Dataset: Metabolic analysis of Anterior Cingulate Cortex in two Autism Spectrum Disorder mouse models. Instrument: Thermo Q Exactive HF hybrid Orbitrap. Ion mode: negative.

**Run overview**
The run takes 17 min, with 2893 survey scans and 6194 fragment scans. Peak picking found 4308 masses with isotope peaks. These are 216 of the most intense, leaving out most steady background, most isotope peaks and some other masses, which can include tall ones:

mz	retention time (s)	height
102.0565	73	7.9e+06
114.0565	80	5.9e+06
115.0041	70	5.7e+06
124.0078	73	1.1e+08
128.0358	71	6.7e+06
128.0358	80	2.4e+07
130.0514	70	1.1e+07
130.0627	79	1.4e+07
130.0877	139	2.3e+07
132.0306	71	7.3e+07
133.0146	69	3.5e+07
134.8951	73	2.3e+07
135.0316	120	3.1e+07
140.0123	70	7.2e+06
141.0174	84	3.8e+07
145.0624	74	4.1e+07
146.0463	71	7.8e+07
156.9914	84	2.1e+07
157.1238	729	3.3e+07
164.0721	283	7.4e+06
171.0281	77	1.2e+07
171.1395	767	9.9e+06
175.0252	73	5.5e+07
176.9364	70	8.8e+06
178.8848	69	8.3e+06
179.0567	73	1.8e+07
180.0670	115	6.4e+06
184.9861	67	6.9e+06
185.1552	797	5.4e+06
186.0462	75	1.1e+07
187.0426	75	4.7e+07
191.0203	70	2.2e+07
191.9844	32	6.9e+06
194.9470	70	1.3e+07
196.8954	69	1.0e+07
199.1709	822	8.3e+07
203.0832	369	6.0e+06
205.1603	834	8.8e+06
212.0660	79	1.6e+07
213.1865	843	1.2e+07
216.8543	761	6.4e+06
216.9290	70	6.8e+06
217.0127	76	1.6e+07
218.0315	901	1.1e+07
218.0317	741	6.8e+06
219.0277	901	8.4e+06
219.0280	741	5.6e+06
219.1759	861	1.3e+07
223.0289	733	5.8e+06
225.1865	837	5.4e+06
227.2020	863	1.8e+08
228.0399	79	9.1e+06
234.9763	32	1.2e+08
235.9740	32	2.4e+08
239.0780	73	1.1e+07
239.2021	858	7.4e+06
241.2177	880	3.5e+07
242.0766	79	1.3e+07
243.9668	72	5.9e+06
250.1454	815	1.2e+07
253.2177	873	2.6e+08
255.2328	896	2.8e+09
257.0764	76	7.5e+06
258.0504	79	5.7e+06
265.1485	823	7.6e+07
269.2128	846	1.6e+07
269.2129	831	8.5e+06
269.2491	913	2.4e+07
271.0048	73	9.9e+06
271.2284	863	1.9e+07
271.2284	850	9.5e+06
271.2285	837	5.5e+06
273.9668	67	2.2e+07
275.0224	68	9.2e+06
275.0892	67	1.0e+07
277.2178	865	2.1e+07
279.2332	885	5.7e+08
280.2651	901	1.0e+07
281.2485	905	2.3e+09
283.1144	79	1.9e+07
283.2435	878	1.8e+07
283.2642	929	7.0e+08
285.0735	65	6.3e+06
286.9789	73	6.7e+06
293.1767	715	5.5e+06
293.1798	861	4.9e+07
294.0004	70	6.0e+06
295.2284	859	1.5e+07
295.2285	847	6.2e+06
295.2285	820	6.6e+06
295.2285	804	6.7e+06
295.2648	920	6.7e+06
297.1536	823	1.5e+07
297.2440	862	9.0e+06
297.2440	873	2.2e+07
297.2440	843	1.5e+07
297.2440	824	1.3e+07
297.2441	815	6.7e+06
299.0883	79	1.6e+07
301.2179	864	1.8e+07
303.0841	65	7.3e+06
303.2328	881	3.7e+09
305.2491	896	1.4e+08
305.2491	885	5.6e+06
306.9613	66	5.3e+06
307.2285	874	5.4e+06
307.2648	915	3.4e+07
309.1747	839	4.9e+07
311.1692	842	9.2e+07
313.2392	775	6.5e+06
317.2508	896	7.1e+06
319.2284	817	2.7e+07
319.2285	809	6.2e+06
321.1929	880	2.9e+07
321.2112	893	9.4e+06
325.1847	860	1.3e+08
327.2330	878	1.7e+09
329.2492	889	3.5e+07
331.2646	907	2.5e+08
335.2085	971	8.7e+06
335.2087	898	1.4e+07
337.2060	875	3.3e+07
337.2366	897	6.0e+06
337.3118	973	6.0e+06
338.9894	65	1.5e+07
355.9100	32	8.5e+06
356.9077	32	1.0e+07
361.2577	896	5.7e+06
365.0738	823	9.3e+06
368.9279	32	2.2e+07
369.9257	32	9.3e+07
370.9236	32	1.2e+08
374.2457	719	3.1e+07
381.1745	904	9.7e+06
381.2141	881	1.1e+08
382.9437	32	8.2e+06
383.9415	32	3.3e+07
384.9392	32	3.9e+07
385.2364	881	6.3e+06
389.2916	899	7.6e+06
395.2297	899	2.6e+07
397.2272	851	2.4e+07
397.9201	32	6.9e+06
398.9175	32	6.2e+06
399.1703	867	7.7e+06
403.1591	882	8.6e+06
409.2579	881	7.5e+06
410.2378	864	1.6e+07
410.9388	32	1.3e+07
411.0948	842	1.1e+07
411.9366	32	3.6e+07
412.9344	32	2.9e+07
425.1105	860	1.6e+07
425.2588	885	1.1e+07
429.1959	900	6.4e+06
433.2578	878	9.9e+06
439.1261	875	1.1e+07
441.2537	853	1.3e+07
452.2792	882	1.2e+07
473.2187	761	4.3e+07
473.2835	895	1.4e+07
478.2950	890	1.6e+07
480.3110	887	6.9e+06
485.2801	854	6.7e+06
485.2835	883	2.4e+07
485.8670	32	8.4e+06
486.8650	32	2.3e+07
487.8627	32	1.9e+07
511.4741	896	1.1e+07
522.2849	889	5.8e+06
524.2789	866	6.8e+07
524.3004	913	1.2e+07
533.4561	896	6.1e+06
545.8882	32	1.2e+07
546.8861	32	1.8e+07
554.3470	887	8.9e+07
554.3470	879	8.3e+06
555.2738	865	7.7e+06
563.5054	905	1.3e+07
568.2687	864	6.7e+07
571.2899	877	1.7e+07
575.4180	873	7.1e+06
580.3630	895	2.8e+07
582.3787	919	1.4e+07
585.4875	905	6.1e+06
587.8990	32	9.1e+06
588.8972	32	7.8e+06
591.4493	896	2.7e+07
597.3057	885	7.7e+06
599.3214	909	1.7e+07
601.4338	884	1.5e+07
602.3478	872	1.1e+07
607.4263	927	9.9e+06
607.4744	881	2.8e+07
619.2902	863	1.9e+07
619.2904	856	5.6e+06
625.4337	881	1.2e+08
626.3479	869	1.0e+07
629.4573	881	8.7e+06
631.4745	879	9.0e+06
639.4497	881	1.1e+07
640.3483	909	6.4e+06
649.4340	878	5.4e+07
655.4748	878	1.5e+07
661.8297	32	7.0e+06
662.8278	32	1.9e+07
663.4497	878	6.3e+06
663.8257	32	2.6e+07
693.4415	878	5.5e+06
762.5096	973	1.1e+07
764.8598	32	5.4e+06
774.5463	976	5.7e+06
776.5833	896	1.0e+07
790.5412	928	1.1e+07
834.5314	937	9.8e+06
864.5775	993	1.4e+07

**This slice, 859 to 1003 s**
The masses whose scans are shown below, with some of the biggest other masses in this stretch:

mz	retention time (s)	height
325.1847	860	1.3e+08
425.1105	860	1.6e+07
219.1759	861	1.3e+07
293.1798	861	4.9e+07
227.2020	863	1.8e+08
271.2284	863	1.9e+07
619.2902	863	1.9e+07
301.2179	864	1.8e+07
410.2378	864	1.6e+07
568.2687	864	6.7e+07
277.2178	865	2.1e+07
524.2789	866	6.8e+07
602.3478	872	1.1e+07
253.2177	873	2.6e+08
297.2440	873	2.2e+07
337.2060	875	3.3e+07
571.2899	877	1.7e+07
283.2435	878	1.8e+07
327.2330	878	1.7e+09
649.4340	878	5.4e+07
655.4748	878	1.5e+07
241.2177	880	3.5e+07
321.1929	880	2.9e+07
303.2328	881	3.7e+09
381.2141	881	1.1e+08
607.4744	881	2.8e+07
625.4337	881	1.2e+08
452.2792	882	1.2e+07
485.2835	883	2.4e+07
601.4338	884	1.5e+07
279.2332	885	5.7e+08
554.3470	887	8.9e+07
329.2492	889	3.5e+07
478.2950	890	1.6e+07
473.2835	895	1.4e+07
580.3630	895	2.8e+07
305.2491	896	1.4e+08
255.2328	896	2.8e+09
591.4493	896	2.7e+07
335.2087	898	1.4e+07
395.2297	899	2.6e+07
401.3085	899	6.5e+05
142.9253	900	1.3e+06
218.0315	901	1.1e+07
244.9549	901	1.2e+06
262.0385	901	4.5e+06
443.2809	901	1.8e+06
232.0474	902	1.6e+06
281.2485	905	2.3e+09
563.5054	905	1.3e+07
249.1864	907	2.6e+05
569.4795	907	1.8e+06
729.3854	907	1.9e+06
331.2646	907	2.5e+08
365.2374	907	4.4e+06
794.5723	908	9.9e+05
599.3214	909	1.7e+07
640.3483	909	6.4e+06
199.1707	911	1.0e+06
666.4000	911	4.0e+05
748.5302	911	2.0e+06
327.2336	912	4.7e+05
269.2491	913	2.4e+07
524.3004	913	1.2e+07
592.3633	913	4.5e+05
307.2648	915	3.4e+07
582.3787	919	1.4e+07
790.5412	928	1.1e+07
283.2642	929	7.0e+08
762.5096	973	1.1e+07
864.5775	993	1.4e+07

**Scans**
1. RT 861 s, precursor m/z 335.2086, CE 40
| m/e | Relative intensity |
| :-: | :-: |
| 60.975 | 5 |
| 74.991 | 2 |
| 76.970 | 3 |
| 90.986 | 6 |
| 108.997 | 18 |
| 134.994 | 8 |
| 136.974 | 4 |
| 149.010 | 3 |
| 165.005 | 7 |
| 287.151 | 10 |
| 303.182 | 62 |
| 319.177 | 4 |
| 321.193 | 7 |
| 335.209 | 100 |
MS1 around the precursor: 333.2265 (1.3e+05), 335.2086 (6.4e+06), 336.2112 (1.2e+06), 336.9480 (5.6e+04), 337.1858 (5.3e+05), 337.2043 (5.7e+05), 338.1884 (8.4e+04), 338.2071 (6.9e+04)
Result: Best ion formula, uncertain: C16H31O7-. Another ion of the same compound would help confirm this. Confidence 0.69.
Peaks:
- 335.209 precursor
- 321.193 C15H29O7- (loss of CH2)
- 319.177 C15H27O7- (loss of CH4)
- 303.182 C15H27O6- (loss of CH4O)
- 287.151 C14H23O6-
- 165.005 C4H5O7- (loss of C12H26)
- 149.010 C4H5O6- (loss of C12H26O)
- 134.994 C3H3O6-

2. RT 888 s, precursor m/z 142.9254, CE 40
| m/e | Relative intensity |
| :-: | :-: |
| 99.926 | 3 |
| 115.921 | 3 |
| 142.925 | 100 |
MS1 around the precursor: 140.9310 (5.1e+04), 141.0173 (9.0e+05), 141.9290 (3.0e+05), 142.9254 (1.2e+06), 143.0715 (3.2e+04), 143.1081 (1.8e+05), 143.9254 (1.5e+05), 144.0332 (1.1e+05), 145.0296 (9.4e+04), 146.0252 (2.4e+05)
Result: Best ion formula, uncertain: C3BrN2-.

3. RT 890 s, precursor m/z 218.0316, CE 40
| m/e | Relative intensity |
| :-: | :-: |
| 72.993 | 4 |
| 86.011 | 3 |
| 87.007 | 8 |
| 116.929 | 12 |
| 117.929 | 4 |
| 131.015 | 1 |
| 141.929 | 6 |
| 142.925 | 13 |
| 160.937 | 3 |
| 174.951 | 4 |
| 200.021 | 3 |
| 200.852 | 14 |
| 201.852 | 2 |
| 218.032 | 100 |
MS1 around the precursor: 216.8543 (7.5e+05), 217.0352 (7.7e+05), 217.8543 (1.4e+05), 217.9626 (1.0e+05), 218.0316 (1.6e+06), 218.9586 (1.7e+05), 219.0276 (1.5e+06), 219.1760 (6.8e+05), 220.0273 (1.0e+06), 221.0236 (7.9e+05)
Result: Likely inorganic or metal-containing ion. Confidence 0.80.

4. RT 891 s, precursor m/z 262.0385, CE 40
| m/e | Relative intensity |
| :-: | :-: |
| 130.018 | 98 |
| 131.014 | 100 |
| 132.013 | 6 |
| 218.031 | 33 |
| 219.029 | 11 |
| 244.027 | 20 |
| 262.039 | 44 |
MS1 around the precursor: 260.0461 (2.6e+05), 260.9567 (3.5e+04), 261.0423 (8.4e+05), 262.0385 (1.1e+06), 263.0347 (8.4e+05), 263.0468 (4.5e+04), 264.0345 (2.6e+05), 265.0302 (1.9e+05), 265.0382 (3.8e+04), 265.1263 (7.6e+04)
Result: Likely metal adduct ion. Confidence 0.60.

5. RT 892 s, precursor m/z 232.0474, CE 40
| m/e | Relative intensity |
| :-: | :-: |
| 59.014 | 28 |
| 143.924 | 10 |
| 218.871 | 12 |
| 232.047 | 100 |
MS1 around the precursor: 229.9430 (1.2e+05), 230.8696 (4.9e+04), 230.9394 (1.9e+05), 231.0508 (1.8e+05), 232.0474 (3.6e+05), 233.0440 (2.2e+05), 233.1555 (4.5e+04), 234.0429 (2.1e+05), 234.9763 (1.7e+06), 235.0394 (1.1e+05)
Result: Likely inorganic or metal-containing ion. This scan alone may not settle the call. Confidence 0.78.

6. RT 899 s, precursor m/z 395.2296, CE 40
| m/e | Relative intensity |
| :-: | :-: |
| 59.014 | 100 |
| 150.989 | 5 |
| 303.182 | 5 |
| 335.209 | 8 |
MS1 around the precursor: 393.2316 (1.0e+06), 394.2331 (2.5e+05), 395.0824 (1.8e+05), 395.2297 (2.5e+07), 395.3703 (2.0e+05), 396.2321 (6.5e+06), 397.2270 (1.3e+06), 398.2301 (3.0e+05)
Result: Precursor ion composition C18H35O9-; no structure assigned.
Peaks:
- 335.209 C16H31O7- (loss of C2H4O2)
- 303.182 C15H27O6- (loss of C3H8O3)
- 59.014 C2H3O2-

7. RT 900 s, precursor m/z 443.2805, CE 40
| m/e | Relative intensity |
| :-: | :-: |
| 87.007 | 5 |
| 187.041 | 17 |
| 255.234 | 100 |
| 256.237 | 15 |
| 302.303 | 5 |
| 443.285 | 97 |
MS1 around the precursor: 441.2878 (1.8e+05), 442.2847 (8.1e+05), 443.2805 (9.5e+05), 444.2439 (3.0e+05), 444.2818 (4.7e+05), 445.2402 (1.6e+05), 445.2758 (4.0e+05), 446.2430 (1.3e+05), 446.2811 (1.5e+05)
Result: Formula candidates: C27H39O5- 0.25; C22H40ClN4O3- 0.18.

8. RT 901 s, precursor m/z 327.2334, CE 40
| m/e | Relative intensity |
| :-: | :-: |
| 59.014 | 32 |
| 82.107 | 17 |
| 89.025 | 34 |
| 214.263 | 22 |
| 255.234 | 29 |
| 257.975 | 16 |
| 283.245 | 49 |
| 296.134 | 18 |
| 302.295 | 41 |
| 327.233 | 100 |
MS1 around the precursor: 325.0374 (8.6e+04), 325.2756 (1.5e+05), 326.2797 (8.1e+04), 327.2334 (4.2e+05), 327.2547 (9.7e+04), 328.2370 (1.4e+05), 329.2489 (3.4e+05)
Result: Best ion formula, uncertain: C22H31O2-.

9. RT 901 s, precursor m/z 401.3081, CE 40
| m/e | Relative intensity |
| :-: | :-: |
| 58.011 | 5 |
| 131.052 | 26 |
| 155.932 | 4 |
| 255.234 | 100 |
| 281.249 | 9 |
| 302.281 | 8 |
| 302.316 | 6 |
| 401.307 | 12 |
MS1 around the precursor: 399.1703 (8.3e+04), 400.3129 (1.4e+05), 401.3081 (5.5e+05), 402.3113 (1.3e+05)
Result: Formula candidates: C26H41O3- 0.53. If right, neutral C26H42O3, [M-H]-. Assuming C26H41O3-: assigned product ions: 281.249 C18H33O2-, 255.234 C16H31O2-.

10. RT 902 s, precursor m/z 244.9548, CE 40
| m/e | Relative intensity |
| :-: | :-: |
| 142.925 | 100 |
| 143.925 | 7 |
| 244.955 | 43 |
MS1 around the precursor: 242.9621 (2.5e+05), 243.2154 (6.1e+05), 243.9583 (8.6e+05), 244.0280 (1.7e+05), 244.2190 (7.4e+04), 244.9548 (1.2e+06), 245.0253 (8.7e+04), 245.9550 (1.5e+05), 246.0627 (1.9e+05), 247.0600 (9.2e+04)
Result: Formula C5H6BrF3N2O ([M-H]-), rings plus double bonds: 2. No structure assigned.
Peaks:
- 244.955 precursor
- 142.925 C3BrN2-

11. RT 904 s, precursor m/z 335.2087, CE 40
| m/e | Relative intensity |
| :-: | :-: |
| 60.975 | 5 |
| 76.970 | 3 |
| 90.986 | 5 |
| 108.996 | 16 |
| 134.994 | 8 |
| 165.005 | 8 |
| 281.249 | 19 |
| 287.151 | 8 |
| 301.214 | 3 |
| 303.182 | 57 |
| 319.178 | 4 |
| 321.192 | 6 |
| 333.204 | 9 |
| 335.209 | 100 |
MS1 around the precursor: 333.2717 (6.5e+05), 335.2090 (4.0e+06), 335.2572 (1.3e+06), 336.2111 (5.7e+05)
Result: Best ion formula, uncertain: C16H31O7-. Another ion of the same compound would help confirm this. Confidence 0.59.
Peaks:
- 321.192 C15H29O7- (loss of CH2)
- 319.178 C15H27O7- (loss of CH4)
- 303.182 C15H27O6- (loss of CH4O)
- 287.151 C14H23O6-
- 165.005 C4H5O7- (loss of C12H26)
- 134.994 C3H3O6-

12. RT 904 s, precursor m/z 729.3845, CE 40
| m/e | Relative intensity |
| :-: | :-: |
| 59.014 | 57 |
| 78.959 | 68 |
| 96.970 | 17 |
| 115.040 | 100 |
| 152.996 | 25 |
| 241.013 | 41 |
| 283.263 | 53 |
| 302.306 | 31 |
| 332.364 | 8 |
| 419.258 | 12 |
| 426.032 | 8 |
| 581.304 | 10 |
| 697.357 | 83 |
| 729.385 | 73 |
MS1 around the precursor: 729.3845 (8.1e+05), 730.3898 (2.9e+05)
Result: Precursor loses CH4O to 697.357.

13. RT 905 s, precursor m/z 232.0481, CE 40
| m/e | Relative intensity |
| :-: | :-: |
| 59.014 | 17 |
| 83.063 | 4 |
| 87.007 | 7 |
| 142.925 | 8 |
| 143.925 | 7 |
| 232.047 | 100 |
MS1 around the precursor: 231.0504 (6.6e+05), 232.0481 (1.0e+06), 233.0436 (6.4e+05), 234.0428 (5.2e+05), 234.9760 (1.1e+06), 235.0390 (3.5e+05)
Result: Likely inorganic or metal-containing ion. This scan alone may not settle the call. Confidence 0.77.

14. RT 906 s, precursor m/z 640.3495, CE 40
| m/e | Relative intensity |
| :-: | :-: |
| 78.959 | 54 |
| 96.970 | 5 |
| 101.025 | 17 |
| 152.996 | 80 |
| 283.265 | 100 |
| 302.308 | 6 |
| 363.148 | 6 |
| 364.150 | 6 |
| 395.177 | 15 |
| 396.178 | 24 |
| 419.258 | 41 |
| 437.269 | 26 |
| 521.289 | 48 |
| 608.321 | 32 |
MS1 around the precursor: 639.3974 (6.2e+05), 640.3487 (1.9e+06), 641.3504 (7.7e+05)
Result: Best ion formula, uncertain: C29H55NO12P-. Confidence 0.57.
Peaks:
- 608.321 C28H51NO11P- (loss of CH4O)
- 521.289 C25H46O9P- (loss of C4H9NO3)
- 437.269 C21H42O7P-
- 419.258 C21H40O6P-
- 302.308 C18H40NO2-
- 283.265 C18H35O2-
- 152.996 C3H6O5P-
- 101.025 C4H5O3-
- 96.970 H2O4P-
- 78.959 O3P-

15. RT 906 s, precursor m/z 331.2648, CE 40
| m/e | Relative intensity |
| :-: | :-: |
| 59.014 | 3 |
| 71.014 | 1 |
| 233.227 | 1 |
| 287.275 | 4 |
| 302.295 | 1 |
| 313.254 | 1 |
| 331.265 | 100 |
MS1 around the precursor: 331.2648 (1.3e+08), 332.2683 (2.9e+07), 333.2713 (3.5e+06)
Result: The ion is C22H35O2-. Confidence 1.00. Likely class: Fatty Acyls. Possibly formed in the source.
Peaks:
- 331.265 precursor
- 313.254 C22H33O- (loss of H2O)
- 287.275 C21H35- (loss of CO2)
- 233.227 C17H29- (loss of C5H6O2)
- 71.014 C3H3O2-
- 59.014 C2H3O2-

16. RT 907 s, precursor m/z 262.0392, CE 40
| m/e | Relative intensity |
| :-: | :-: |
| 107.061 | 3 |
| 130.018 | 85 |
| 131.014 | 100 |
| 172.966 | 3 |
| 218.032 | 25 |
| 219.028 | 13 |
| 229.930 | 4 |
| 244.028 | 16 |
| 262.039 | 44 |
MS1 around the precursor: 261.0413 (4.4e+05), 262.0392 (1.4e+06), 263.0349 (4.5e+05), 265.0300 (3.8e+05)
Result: Likely metal adduct ion. Confidence 0.60.

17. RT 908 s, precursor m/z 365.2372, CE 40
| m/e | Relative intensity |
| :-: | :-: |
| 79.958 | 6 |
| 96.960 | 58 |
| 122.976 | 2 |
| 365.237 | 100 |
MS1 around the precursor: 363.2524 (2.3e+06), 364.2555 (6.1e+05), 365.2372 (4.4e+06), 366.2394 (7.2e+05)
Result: C18H37O5S-; most likely C18H38O5S as [M-H]-. No structure assigned. Confidence 0.98. Likely class: Organic sulfuric acids and derivatives.
Ranked candidates for C18H38O5S [M-H]-:
- 48% 2-hexadecoxyethyl hydrogen sulfate, CCCCCCCCCCCCCCCCOCCOS(=O)(=O)O
- 52% something else
Peaks:
- 365.237 precursor
- 96.960 HO4S-

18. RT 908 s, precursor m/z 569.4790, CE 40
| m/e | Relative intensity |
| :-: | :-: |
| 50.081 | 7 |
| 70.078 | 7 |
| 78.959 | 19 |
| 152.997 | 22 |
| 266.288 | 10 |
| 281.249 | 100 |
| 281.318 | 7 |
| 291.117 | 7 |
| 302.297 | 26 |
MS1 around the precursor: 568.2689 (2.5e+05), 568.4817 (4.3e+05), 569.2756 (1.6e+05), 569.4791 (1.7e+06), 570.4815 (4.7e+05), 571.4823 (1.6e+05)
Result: Formula candidates: C34H65O6- 0.44.

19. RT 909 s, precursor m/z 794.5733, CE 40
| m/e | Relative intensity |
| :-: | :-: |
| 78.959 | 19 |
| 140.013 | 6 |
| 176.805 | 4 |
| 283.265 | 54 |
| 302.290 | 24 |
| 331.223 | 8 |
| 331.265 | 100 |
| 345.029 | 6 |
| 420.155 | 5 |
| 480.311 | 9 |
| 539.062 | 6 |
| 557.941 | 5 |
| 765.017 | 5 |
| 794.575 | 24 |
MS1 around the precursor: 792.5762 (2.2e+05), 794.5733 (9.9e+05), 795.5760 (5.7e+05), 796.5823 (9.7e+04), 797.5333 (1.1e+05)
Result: Fragments are those of a phosphatidylethanolamine. Mass fits PE 18:0_22:4, C45H82NO8P, as [M-H]-.
Peaks:
- 794.575 precursor
- 480.311 C23H47NO7P-
- 331.265 C22H35O2-
- 283.265 C18H35O2-
- 140.013 C2H7NO4P-
- 78.959 O3P-

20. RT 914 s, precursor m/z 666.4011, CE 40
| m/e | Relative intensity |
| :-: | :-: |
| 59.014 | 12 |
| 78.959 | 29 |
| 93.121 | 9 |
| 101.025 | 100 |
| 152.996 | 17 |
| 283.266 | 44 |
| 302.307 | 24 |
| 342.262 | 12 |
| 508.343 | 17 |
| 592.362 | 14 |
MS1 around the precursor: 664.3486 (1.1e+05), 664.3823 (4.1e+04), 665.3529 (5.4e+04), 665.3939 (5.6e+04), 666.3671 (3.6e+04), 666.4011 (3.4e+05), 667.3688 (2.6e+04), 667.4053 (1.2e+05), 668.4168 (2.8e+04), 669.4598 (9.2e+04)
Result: The ion is C32H61NO11P-. Confidence 0.92. Likely class: Glycerophospholipids. Another ion of the same compound would help confirm this.
Peaks:
- 592.362 C29H55NO9P- (loss of C3H6O2)
- 508.343 C25H51NO7P- (loss of C7H10O4)
- 302.307 C18H40NO2-
- 283.266 C18H35O2-
- 152.996 C3H6O5P-
- 101.025 C4H5O3-
- 78.959 O3P-
- 59.014 C2H3O2-

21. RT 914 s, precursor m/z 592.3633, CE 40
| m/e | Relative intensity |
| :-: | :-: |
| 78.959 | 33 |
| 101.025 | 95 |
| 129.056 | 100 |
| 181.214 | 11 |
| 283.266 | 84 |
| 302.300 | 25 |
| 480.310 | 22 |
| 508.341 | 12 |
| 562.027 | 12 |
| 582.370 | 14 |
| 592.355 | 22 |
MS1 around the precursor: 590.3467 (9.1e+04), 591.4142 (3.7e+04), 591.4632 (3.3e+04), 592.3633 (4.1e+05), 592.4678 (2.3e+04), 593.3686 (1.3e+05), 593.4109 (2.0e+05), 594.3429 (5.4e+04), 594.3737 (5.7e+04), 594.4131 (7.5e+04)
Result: Appears at about the same time as scan 20, whose fragments include this mass, so it may be a piece broken off in the ion source. From this scan alone: The ion is C29H55NO9P-. Confidence 1.00. Likely class: Glycerophospholipids.
Peaks:
- 508.341 C25H51NO7P- (loss of C4H4O2)
- 480.310 C23H47NO7P- (loss of C6H8O2)
- 283.266 C18H35O2-
- 129.056 C6H9O3-
- 101.025 C4H5O3-
- 78.959 O3P-

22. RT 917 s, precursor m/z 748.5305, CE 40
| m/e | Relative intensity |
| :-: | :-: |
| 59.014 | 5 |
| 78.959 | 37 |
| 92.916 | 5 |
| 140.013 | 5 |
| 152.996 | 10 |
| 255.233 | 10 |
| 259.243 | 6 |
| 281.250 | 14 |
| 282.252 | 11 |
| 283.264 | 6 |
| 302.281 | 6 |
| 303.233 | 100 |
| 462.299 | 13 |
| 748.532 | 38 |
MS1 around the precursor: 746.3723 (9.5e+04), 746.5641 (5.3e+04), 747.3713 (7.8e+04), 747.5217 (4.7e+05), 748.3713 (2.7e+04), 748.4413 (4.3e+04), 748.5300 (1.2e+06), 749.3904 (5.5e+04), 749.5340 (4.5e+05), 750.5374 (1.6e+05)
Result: C43H75NO7P-; most likely C43H76NO7P as [M-H]-. No structure assigned. Confidence 0.98. Likely class: Glycerophospholipids.
Peaks:
- 748.532 precursor
- 462.299 C23H45NO6P-
- 303.233 C20H31O2-
- 281.250 C18H33O2-
- 255.233 C16H31O2-
- 152.996 C3H6O5P-
- 140.013 C2H7NO4P-
- 78.959 O3P-
- 59.014 C2H3O2-

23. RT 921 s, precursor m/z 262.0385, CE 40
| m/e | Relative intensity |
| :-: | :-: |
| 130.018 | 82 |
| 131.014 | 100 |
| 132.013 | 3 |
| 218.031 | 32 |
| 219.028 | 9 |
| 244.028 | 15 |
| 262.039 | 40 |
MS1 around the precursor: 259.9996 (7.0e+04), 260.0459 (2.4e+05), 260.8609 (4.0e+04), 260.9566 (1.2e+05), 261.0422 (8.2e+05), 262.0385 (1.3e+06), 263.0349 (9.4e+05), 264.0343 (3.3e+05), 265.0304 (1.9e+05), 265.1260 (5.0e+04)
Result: Likely metal adduct ion. Confidence 0.60.

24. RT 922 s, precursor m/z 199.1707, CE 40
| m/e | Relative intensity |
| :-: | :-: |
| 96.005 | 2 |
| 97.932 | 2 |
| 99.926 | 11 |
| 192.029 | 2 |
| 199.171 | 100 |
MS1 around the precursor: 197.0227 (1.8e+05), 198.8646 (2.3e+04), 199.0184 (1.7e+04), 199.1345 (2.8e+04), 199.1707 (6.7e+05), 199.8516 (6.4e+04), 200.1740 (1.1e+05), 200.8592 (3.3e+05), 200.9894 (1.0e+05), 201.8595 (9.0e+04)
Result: The ion is C12H23O2-.

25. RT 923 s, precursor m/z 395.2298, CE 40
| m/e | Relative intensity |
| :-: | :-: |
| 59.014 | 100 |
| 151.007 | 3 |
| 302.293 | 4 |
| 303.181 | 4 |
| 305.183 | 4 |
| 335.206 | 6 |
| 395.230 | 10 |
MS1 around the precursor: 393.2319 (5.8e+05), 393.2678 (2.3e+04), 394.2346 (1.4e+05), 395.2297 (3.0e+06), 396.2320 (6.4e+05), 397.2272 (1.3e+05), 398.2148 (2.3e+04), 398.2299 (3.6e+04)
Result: Best ion formula, uncertain: C18H35O9-. Another ion of the same compound would help confirm this. Confidence 0.75.
Peaks:
- 395.230 precursor
- 59.014 C2H3O2-

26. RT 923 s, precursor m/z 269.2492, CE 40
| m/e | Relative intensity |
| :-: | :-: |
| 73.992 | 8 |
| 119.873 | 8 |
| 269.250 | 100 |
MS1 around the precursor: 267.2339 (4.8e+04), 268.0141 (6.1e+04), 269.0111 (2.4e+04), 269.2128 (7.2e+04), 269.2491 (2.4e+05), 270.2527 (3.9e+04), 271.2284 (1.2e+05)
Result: Best ion formula, uncertain: C17H33O2-. This scan alone may not settle the call.

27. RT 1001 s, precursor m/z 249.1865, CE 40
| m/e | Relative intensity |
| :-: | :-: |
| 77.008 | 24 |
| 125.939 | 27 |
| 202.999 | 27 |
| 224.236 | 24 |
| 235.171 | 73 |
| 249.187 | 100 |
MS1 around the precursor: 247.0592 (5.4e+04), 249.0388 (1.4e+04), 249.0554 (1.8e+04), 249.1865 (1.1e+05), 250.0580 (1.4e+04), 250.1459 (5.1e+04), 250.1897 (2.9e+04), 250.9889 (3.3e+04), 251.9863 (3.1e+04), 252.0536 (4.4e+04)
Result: The ion is C16H25O2-.

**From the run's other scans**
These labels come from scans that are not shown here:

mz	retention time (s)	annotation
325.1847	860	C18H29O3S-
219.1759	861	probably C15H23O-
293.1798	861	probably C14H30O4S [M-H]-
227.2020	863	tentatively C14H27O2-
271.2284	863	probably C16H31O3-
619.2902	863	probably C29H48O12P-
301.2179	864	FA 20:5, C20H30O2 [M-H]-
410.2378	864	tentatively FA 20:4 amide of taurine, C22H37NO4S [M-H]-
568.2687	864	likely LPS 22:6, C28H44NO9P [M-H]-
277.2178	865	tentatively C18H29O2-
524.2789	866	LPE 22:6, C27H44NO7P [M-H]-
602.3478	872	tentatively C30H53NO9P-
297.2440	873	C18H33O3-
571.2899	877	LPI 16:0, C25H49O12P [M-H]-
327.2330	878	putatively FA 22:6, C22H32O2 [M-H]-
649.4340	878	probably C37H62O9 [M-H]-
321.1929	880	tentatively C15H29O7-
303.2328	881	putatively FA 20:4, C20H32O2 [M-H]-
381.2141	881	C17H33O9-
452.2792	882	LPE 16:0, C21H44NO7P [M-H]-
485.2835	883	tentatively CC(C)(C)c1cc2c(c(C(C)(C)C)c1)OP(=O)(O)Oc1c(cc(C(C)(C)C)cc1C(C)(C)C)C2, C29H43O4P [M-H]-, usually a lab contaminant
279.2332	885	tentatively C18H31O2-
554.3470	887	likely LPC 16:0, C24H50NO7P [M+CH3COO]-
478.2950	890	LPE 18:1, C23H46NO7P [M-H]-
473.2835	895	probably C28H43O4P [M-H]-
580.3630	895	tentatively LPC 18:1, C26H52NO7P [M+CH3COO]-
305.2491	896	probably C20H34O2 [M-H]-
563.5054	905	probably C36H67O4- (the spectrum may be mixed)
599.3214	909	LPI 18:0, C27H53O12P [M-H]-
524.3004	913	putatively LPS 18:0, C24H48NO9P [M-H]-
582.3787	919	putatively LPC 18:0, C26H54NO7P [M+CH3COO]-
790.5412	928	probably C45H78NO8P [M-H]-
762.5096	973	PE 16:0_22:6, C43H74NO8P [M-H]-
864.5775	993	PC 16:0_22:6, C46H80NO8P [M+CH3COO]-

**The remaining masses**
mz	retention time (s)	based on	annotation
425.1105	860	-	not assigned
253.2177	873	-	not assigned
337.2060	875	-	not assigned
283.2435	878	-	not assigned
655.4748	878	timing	probably [2M-H]- of the molecule that gives 327.2330 (putatively FA 22:6)
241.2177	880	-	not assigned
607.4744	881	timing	probably [2M-H]- of the molecule that gives 303.2328 (putatively FA 20:4)
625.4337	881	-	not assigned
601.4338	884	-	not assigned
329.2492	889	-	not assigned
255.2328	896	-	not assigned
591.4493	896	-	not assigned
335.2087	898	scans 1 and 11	tentatively C16H31O7-
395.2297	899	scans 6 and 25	C18H35O9-
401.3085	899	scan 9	not assigned
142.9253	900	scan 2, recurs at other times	tentatively C3BrN2- (perhaps background, or a peak's tail)
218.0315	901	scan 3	probably an inorganic or metal-containing ion
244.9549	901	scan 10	probably C5H6BrF3N2O [M-H]-
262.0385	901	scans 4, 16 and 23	probably a metal adduct ion
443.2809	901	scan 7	not assigned
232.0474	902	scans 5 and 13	probably an inorganic or metal-containing ion
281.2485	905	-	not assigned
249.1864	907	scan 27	probably C16H25O2-
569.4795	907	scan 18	not assigned
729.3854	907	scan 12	not assigned
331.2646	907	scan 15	C22H35O2-
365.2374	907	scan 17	probably C18H38O5S [M-H]-
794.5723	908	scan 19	PE 18:0_22:4, C45H82NO8P [M-H]-
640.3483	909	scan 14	tentatively C29H55NO12P-
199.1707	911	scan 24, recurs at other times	probably C12H23O2- (perhaps background, or a peak's tail)
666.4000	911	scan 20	probably C32H61NO11P-
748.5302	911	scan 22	probably C43H76NO7P [M-H]-
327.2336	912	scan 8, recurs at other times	tentatively C22H31O2- (perhaps background, or a peak's tail)
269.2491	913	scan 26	tentatively C17H33O2-
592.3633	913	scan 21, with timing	C29H55NO9P-, probably an in-source fragment of the molecule that gives 666.4000 (C32H61NO11P-)
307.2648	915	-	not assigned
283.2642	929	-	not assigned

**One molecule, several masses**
- At 878 s, 2 masses probably come from one molecule, putatively FA 22:6 (C22H32O2): 327.2330 [M-H]- and 655.4748 [2M-H]-.
- At 881 s, 2 masses probably come from one molecule, putatively FA 20:4 (C20H32O2): 303.2328 [M-H]- and 607.4744 [2M-H]-.